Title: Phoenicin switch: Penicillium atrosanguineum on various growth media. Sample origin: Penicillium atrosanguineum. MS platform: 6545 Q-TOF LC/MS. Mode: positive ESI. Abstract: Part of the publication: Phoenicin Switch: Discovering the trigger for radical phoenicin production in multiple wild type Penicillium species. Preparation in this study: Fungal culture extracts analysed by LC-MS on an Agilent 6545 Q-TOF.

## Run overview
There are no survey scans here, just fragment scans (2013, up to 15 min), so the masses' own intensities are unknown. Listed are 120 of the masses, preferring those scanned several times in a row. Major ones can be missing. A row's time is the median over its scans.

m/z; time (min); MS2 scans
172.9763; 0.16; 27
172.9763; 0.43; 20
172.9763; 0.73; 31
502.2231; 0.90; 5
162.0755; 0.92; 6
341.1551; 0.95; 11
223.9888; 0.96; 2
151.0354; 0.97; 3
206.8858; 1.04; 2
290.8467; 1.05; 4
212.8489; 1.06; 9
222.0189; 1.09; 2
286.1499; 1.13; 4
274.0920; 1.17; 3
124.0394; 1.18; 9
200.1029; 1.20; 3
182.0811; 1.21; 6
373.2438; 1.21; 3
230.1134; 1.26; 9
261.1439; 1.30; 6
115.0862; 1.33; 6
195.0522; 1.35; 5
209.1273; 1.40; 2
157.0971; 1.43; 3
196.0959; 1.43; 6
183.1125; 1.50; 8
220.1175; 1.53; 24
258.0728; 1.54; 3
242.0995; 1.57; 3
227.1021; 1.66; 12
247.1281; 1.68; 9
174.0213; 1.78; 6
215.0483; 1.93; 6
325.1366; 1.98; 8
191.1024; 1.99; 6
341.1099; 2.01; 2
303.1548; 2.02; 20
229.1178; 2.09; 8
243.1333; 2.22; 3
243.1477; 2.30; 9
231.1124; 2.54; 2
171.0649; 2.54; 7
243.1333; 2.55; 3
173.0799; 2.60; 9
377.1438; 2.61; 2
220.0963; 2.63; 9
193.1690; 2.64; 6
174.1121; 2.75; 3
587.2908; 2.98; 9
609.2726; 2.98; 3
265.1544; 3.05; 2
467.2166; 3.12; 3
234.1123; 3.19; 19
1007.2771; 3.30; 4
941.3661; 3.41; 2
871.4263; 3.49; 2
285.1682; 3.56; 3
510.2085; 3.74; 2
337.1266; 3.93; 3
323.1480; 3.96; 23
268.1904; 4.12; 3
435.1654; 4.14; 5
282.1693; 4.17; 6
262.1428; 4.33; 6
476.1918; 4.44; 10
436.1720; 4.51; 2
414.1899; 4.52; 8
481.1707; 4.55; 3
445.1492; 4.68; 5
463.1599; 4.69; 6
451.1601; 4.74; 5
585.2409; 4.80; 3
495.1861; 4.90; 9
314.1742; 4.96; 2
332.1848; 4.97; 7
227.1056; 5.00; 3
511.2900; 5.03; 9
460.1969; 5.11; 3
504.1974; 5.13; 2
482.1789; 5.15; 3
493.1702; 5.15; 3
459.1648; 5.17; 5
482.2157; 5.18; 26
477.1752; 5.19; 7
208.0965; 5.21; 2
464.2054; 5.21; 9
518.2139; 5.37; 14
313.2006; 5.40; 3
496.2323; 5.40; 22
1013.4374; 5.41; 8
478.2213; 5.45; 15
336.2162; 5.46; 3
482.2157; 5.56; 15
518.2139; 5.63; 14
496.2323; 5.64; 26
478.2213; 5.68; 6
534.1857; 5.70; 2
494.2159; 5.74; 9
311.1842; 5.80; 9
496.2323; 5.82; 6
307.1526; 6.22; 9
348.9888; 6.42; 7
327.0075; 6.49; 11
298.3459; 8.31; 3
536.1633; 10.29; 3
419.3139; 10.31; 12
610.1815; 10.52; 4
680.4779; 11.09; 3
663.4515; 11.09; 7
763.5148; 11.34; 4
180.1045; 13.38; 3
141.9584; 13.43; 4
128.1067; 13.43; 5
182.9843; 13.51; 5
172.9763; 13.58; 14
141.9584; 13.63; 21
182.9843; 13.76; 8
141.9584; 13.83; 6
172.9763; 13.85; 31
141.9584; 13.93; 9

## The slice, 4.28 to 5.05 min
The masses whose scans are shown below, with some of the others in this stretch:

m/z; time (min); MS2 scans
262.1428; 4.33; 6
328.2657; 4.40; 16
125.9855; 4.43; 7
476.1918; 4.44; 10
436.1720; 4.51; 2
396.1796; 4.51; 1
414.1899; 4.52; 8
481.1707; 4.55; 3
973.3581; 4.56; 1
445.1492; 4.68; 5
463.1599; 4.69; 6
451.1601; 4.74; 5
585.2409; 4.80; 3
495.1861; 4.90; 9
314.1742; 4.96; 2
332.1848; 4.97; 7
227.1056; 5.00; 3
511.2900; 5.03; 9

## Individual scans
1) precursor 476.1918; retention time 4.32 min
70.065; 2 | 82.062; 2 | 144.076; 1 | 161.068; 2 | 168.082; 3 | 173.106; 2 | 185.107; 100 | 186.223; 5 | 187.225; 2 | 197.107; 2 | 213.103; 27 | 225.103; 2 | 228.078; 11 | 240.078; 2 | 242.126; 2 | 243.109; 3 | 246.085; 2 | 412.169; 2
Best ion formula, uncertain: C25H26N5O5+. Likely class: Diazanaphthalenes.
Fragment ions:
  m/z 228.078 C14H12O3+•
  m/z 185.107 C12H13N2+

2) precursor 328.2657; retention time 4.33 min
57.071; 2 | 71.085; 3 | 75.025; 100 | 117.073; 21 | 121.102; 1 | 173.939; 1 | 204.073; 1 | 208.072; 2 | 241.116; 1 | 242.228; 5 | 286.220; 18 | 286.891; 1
Formula candidates: C19H38NOS+ 0.37. Neutral losses: C3H6 to 286.220.

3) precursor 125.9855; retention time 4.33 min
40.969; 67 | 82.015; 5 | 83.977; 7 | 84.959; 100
Reads as inorganic or metal-containing ion.

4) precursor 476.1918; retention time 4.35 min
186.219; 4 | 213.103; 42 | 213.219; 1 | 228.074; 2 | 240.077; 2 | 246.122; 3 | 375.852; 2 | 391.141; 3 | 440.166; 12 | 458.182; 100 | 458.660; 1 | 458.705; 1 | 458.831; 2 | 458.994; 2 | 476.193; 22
Likely formula C25H25N5O5 ([M+H]+, ion C25H26N5O5+). Likely class: Diazanaphthalenes. A better scan would help confirm this.
Fragment ions:
  m/z 476.193 precursor
  m/z 458.182 C25H24N5O4+
Candidates for C25H25N5O5 [M+H]+, with the chance of each:
  CC1(C)NC2N(C1=O)c1ccccc1C2(O)CC1C(=O)NC(C)(O)c2nc3ccccc3c(=O)n21 (in silico) 15%
  not listed 85%

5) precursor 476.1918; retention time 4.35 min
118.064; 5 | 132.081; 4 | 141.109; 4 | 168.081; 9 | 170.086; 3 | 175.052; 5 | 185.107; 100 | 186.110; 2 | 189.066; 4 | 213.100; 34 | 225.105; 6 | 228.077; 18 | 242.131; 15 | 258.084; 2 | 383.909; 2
Best ion formula, uncertain: C25H26N5O5+. Likely class: Diazanaphthalenes.
Fragment ions:
  m/z 228.077 C12H10N3O2+
  m/z 213.100 C11H11N5+•
  m/z 185.107 C12H13N2+
  m/z 168.081 C12H10N+

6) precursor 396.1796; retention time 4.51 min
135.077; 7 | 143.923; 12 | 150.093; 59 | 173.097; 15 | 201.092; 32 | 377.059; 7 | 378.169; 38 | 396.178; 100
Ion formula C23H26NO5+; adduct and structure open. Another ion of the same compound would help confirm this.

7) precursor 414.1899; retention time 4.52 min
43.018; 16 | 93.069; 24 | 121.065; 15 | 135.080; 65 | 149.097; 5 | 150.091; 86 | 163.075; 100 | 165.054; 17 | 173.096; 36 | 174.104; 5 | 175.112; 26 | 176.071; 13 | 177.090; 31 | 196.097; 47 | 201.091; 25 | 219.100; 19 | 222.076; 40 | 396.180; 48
Ion formula C23H28NO6+; adduct and structure open.
Fragment ions:
  m/z 396.180 C23H26NO5+
  m/z 222.076 C11H12NO4+
  m/z 219.100 C13H15O3+
  m/z 201.091 C13H13O2+
  m/z 196.097 C10H14NO3+
  m/z 177.090 C11H13O2+
  m/z 176.071 C10H10NO2+
  m/z 175.112 C12H15O+
  m/z 173.096 C12H13O+
  m/z 165.054 C9H9O3+
  m/z 163.075 C10H11O2+
  m/z 150.091 C9H12NO+
  m/z 149.097 C10H13O+
  m/z 135.080 C9H11O+
  m/z 121.065 C8H9O+
  m/z 93.069 C7H9+
  m/z 43.018 C2H3O+

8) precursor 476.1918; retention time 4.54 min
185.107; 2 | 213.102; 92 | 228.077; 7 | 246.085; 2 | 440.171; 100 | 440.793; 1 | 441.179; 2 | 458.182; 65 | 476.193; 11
Likely formula C25H25N5O5 ([M+H]+, ion C25H26N5O5+). Likely class: Diazanaphthalenes.
Fragment ions:
  m/z 476.193 precursor
  m/z 458.182 C25H24N5O4+
  m/z 440.171 C25H22N5O3+
  m/z 213.102 C13H13N2O+
Candidates for C25H25N5O5 [M+H]+, with the chance of each:
  CC1(C)NC2N(C1=O)c1ccccc1C2(O)CC1C(=O)NC(C)(O)c2nc3ccccc3c(=O)n21 (in silico) 19%
  not listed 81%

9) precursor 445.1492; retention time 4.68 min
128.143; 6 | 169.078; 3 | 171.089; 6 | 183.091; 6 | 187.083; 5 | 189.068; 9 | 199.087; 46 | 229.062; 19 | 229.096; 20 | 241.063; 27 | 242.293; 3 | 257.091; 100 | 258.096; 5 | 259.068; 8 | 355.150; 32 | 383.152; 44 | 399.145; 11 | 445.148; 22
Ion formula C24H21N4O5+; adduct and structure open.
Fragment ions:
  m/z 445.148 precursor
  m/z 399.145 C23H19N4O3+
  m/z 257.091 C14H13N2O3+
  m/z 229.096 C13H13N2O2+
  m/z 199.087 C12H11N2O+
  m/z 183.091 C12H11N2+

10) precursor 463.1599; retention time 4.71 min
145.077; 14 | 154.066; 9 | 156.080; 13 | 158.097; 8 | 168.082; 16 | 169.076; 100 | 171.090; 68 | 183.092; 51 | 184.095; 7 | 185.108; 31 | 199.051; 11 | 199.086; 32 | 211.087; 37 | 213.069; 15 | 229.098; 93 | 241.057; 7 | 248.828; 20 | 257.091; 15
Likely formula C24H22N4O6 ([M+H]+, ion C24H23N4O6+).
Fragment ions:
  m/z 257.091 C14H13N2O3+
  m/z 213.069 C17H9+
  m/z 199.086 C12H11N2O+
  m/z 185.108 C12H13N2+
  m/z 183.092 C12H11N2+
  m/z 169.076 C11H9N2+
  m/z 158.097 C11H12N+
  m/z 156.080 C11H10N+
  m/z 145.077 C9H9N2+

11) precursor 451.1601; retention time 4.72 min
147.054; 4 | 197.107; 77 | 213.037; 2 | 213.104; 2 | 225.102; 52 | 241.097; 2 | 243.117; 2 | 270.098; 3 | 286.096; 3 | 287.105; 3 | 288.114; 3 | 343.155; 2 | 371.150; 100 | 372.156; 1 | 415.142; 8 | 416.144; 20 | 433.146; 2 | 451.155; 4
C23H22N4O6, [M+H]+, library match (level 2). SMILES CC1(C)C(=O)N2c3ccccc3C(O)(CC(C(=O)O)n3cnc4ccccc4c3=O)C2N1O. (Organoheterocyclic compounds / Diazanaphthalenes).
Fragment ions:
  m/z 451.155 precursor
  m/z 371.150 C22H19N4O2+
  m/z 343.155 C21H19N4O+
  m/z 287.105 C20H15O2+
  m/z 286.096 C18H12N3O+
  m/z 241.097 C14H13N2O2+
  m/z 225.102 C14H13N2O+
  m/z 197.107 C13H13N2+
  m/z 147.054 C8H7N2O+ from *n1cnc2ccccc2c1=O

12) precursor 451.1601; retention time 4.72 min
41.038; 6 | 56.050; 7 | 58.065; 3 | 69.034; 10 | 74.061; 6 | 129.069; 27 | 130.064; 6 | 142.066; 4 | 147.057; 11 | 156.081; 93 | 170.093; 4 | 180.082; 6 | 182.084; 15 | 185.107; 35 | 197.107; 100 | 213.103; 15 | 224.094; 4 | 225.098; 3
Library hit: CC1(C)C(=O)N2c3ccccc3C(O)(CC(C(=O)O)n3cnc4ccccc4c3=O)C2N1O; C23H22N4O6; [M+H]+. (Organoheterocyclic compounds > Diazanaphthalenes).
Fragment ions:
  m/z 197.107 C13H13N2+
  m/z 185.107 C12H13N2+
  m/z 170.093 C7H12N3O2+
  m/z 156.081 C11H10N+
  m/z 130.064 C9H8N+
  m/z 129.069 C10H9+
  m/z 69.034 C4H5O+
  m/z 58.065 C3H8N+
  m/z 56.050 C3H6N+

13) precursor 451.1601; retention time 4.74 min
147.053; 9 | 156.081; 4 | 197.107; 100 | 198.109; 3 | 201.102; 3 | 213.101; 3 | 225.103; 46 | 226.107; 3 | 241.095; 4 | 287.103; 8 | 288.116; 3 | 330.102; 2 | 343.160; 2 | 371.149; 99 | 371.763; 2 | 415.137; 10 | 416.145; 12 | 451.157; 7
C23H22N4O6, [M+H]+, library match (level 2). SMILES CC1(C)C(=O)N2c3ccccc3C(O)(CC(C(=O)O)n3cnc4ccccc4c3=O)C2N1O Isomers are not excluded. Class: Diazanaphthalenes.
Fragment ions:
  m/z 451.157 precursor
  m/z 287.103 C15H15N2O4+
  m/z 225.103 C14H13N2O+
  m/z 197.107 C13H13N2+

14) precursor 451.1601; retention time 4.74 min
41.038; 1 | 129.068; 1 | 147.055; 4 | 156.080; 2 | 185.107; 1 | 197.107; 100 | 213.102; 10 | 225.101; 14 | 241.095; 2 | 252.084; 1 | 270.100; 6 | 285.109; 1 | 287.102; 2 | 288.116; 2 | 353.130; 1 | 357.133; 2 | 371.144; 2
Level 2: C23H22N4O6 | [M+H]+ | n1cn(C(CC2(O)c3ccccc3N3C(=O)C(C)(C)N(O)C32)C(=O)O)c(=O)c2ccccc12. (Organoheterocyclic compounds / Diazanaphthalenes).
Fragment ions:
  m/z 287.102 C15H15N2O4+
  m/z 225.101 C14H13N2O+
  m/z 213.102 C13H13N2O+
  m/z 197.107 C13H13N2+
  m/z 156.080 C11H10N+
  m/z 147.055 C8H7N2O+ from *n1cnc2ccccc2c1=O

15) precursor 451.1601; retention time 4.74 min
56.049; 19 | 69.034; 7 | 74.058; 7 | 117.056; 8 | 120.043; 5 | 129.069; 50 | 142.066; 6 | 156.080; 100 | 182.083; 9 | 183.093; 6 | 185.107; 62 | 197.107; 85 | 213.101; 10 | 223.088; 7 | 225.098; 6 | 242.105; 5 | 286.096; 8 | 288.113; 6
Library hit: CC1(C)C(=O)N2c3ccccc3C(O)(CC(C(=O)O)n3cnc4ccccc4c3=O)C2N1O; C23H22N4O6; [M+H]+. (Diazanaphthalenes).
Fragment ions:
  m/z 288.113 C18H14N3O+
  m/z 286.096 C18H12N3O+
  m/z 213.101 C13H13N2O+
  m/z 197.107 C13H13N2+
  m/z 185.107 C12H13N2+
  m/z 156.080 C11H10N+
  m/z 129.069 C10H9+
  m/z 120.043 C7H6NO+
  m/z 69.034 C4H5O+
  m/z 56.049 C3H6N+

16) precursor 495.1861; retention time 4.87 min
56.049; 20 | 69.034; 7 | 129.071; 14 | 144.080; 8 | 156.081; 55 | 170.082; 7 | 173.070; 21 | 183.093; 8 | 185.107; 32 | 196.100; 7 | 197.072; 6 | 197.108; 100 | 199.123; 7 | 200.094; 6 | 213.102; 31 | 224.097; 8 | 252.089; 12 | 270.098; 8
Likely formula C25H26N4O7 ([M+H]+, ion C25H27N4O7+).
Fragment ions:
  m/z 252.089 C15H12N2O2+•
  m/z 213.102 C13H13N2O+
  m/z 199.123 C13H15N2+
  m/z 197.108 C13H13N2+
  m/z 185.107 C12H13N2+
  m/z 173.070 C10H9N2O+
  m/z 156.081 C11H10N+
  m/z 144.080 C10H10N+
  m/z 69.034 C4H5O+
  m/z 56.049 C3H6N+
Candidates for C25H26N4O7 [M+H]+, with the chance of each:
  CC(O)c1nc2ccccc2c(=O)n1C(CC1(O)c2ccccc2N2C(=O)C(C)(C)N(O)C21)C(=O)O (in silico) 17%
  not listed 83%

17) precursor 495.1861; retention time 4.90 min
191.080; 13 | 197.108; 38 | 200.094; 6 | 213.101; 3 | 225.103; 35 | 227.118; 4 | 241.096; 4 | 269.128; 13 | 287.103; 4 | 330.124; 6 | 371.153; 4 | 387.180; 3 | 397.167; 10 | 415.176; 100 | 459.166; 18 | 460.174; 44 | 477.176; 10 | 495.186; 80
Likely formula C25H26N4O7 ([M+H]+, ion C25H27N4O7+).
Fragment ions:
  m/z 495.186 precursor
  m/z 477.176 C25H25N4O6+
  m/z 460.174 C25H24N4O5+•
  m/z 459.166 C25H23N4O5+
  m/z 415.176 C24H23N4O3+
  m/z 287.103 C15H15N2O4+
  m/z 269.128 C16H17N2O2+
  m/z 241.096 C14H13N2O2+
  m/z 227.118 C14H15N2O+
  m/z 197.108 C13H13N2+

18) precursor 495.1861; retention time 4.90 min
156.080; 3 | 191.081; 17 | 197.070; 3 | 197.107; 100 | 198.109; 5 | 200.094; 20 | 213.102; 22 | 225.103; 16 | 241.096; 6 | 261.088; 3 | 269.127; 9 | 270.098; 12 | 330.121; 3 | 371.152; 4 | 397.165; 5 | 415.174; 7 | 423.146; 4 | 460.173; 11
Likely formula C25H26N4O7 ([M+H]+, ion C25H27N4O7+). Likely class: Carboxylic acids and derivatives.
Fragment ions:
  m/z 460.173 C25H24N4O5+•
  m/z 270.098 C15H14N2O3+•
  m/z 269.127 C16H17N2O2+
  m/z 241.096 C14H13N2O2+
  m/z 225.103 C14H13N2O+
  m/z 213.102 C13H13N2O+
  m/z 200.094 C12H12N2O+•
  m/z 197.107 C13H13N2+
  m/z 191.081 C10H11N2O2+
Candidates for C25H26N4O7 [M+H]+, with the chance of each:
  CC(O)c1nc2ccccc2c(=O)n1C(CC1(O)c2ccccc2N2C(=O)C(C)(C)N(O)C21)C(=O)O (in silico) 19%
  not listed 81%

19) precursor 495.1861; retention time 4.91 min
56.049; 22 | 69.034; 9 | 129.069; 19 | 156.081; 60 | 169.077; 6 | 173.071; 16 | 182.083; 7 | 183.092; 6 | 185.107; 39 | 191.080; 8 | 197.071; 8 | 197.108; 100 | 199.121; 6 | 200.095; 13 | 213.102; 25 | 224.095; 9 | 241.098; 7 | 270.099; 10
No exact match. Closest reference: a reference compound, CC1(C)C(=O)N2c3ccccc3C(O)(CC(C(=O)O)n3cnc4ccccc4c3=O)C2N1O ([M+H]+ 451.1612), shifted by +44.0262 (+C2H4O). So [M+H]+ of C25H26N4O7. The formula is firmer than the structure.
Fragment ions:
  m/z 213.102 C13H13N2O+
  m/z 197.108 C13H13N2+
  m/z 191.080 C10H11N2O2+
  m/z 185.107 C12H13N2+
  m/z 156.081 C11H10N+
  m/z 129.069 C10H9+
  m/z 69.034 C4H5O+
  m/z 56.049 C3H6N+

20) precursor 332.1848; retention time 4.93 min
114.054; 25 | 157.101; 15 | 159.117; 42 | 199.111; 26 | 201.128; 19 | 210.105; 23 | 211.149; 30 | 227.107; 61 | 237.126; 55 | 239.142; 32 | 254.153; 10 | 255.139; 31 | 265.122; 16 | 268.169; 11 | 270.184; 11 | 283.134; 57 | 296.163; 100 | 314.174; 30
Ion formula C19H26NO4+; adduct and structure open.
Fragment ions:
  m/z 314.174 C19H24NO3+
  m/z 296.163 C19H22NO2+
  m/z 270.184 C18H24NO+
  m/z 268.169 C18H22NO+
  m/z 265.122 C18H17O2+
  m/z 254.153 C17H20NO+
  m/z 239.142 C17H19O+
  m/z 227.107 C15H15O2+
  m/z 201.128 C14H17O+
  m/z 199.111 C14H15O+
  m/z 159.117 C12H15+
  m/z 157.101 C12H13+
  m/z 114.054 C5H8NO2+

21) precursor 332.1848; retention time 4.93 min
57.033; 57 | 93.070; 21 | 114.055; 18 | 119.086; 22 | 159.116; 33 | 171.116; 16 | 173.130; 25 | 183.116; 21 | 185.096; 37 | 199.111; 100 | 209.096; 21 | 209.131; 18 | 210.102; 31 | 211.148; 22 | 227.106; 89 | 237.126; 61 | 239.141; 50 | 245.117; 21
Ion formula C19H26NO4+; adduct and structure open.
Fragment ions:
  m/z 245.117 C15H17O3+
  m/z 237.126 C17H17O+
  m/z 227.106 C15H15O2+
  m/z 211.148 C16H19+
  m/z 209.131 C16H17+
  m/z 199.111 C14H15O+
  m/z 185.096 C13H13O+
  m/z 183.116 C14H15+
  m/z 171.116 C13H15+
  m/z 159.116 C12H15+
  m/z 119.086 C9H11+
  m/z 114.055 C5H8NO2+
  m/z 93.070 C7H9+
  m/z 57.033 C3H5O+

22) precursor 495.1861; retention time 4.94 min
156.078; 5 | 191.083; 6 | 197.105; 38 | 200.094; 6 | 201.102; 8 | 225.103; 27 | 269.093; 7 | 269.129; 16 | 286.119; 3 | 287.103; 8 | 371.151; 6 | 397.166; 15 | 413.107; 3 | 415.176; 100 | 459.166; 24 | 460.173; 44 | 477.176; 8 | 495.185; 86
Likely formula C25H26N4O7 ([M+H]+, ion C25H27N4O7+).
Fragment ions:
  m/z 495.185 precursor
  m/z 477.176 C25H25N4O6+
  m/z 460.173 C25H24N4O5+•
  m/z 459.166 C25H23N4O5+
  m/z 415.176 C24H23N4O3+
  m/z 397.166 C24H21N4O2+
  m/z 287.103 C15H15N2O4+
  m/z 201.102 C12H13N2O+

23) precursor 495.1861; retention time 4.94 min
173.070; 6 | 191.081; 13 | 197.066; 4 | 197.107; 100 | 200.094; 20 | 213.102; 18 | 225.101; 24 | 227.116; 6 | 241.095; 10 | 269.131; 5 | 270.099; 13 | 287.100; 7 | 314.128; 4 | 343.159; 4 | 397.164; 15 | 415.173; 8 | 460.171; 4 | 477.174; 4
Likely formula C25H26N4O7 ([M+H]+, ion C25H27N4O7+). Likely class: Carboxylic acids and derivatives.
Fragment ions:
  m/z 270.099 C15H14N2O3+•
  m/z 269.131 C21H17+
  m/z 225.101 C14H13N2O+
  m/z 213.102 C13H13N2O+
  m/z 200.094 C12H12N2O+•
  m/z 197.107 C13H13N2+
  m/z 191.081 C10H11N2O2+
  m/z 173.070 C10H9N2O+
Candidates for C25H26N4O7 [M+H]+, with the chance of each:
  CC(O)c1nc2ccccc2c(=O)n1C(CC1(O)c2ccccc2N2C(=O)C(C)(C)N(O)C21)C(=O)O (in silico) 19%
  not listed 81%

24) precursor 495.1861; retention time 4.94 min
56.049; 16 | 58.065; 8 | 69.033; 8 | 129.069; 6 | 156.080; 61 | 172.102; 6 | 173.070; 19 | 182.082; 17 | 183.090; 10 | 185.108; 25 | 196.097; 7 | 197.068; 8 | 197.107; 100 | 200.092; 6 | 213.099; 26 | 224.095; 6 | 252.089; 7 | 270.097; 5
Likely formula C25H26N4O7 ([M+H]+, ion C25H27N4O7+).
Fragment ions:
  m/z 270.097 C12H16NO6+
  m/z 213.099 C10H15NO4+•
  m/z 200.092 C9H14NO4+
  m/z 197.107 C13H13N2+
  m/z 196.097 C10H14NO3+
  m/z 185.108 C12H13N2+
  m/z 173.070 C10H9N2O+
  m/z 156.080 C11H10N+
  m/z 129.069 C10H9+
  m/z 69.033 C4H5O+
  m/z 58.065 C3H8N+
  m/z 56.049 C3H6N+
Candidates for C25H26N4O7 [M+H]+, with the chance of each:
  CC(O)c1nc2ccccc2c(=O)n1C(CC1(O)c2ccccc2N2C(=O)C(C)(C)N(O)C21)C(=O)O (in silico) 17%
  not listed 83%

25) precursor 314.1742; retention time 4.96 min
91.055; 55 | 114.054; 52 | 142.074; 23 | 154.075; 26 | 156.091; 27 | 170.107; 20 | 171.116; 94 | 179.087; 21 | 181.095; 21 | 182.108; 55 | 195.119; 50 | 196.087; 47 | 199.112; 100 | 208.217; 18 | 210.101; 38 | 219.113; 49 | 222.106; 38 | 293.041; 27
Best ion formula, uncertain: C19H24NO3+.

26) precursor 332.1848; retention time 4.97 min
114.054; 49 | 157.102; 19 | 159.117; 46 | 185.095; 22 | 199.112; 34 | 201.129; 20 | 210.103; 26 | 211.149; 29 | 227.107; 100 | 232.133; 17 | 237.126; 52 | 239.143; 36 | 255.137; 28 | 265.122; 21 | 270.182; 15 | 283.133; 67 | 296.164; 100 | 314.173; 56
Ion formula C19H26NO4+; adduct and structure open.
Fragment ions:
  m/z 314.173 C19H24NO3+
  m/z 296.164 C19H22NO2+
  m/z 265.122 C18H17O2+
  m/z 255.137 C17H19O2+
  m/z 239.143 C17H19O+
  m/z 237.126 C17H17O+
  m/z 232.133 C14H18NO2+
  m/z 210.103 C15H14O+•
  m/z 185.095 C13H13O+
  m/z 159.117 C12H15+
  m/z 157.102 C12H13+
  m/z 114.054 C5H8NO2+

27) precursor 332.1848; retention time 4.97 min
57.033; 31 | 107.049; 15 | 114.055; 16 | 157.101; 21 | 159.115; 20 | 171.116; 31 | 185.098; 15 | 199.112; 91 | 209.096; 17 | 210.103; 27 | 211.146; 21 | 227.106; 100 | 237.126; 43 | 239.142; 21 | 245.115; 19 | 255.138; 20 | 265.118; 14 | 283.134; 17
Ion formula C19H26NO4+; adduct and structure open.
Fragment ions:
  m/z 255.138 C17H19O2+
  m/z 239.142 C17H19O+
  m/z 237.126 C17H17O+
  m/z 227.106 C15H15O2+
  m/z 210.103 C15H14O+•
  m/z 199.112 C14H15O+
  m/z 171.116 C13H15+
  m/z 157.101 C12H13+
  m/z 114.055 C5H8NO2+
  m/z 107.049 C7H7O+
  m/z 57.033 C3H5O+

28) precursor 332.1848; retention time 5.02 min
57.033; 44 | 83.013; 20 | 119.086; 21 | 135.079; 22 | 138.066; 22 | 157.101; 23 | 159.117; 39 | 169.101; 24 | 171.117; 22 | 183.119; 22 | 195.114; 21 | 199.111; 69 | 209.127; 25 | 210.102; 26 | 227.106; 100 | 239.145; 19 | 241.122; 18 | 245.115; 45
Ion formula C19H26NO4+; adduct and structure open.
Fragment ions:
  m/z 241.122 C16H17O2+
  m/z 227.106 C15H15O2+
  m/z 199.111 C14H15O+
  m/z 171.117 C13H15+
  m/z 169.101 C13H13+
  m/z 157.101 C12H13+
  m/z 135.079 C9H11O+
  m/z 83.013 C4H3O2+
  m/z 57.033 C3H5O+

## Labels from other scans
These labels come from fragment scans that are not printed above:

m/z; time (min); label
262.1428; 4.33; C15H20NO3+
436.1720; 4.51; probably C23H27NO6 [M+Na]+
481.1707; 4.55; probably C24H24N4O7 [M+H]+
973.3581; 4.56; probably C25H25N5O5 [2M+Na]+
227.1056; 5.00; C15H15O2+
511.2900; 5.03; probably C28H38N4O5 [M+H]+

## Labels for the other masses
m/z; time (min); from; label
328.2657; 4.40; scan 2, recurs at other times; no label (perhaps background, or a peak's tail)
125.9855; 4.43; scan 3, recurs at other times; probably an inorganic or metal-containing ion (perhaps background, or a peak's tail)
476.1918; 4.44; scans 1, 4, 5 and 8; probably C25H25N5O5 [M+H]+
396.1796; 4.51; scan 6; probably C23H26NO5+
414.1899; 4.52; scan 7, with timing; probably [M+H]+ of the molecule that gives 436.1720 (C23H27NO6)
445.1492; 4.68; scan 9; C24H21N4O5+
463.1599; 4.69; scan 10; probably C24H22N4O6 [M+H]+
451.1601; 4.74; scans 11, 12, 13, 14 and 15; putatively CC1(C)C(=O)N2c3ccccc3C(O)(CC(C(=O)O)n3cnc4ccccc4c3=O)C2N1O, C23H22N4O6 [M+H]+
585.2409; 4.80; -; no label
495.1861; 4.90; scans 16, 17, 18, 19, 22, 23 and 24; probably C25H26N4O7 [M+H]+
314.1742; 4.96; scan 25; tentatively C19H24NO3+
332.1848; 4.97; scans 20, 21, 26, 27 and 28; C19H26NO4+

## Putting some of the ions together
- At 4.51 min, 2 masses probably come from one molecule, C23H27NO6: 436.1720 [M+Na]+ and 414.1899 [M+H]+.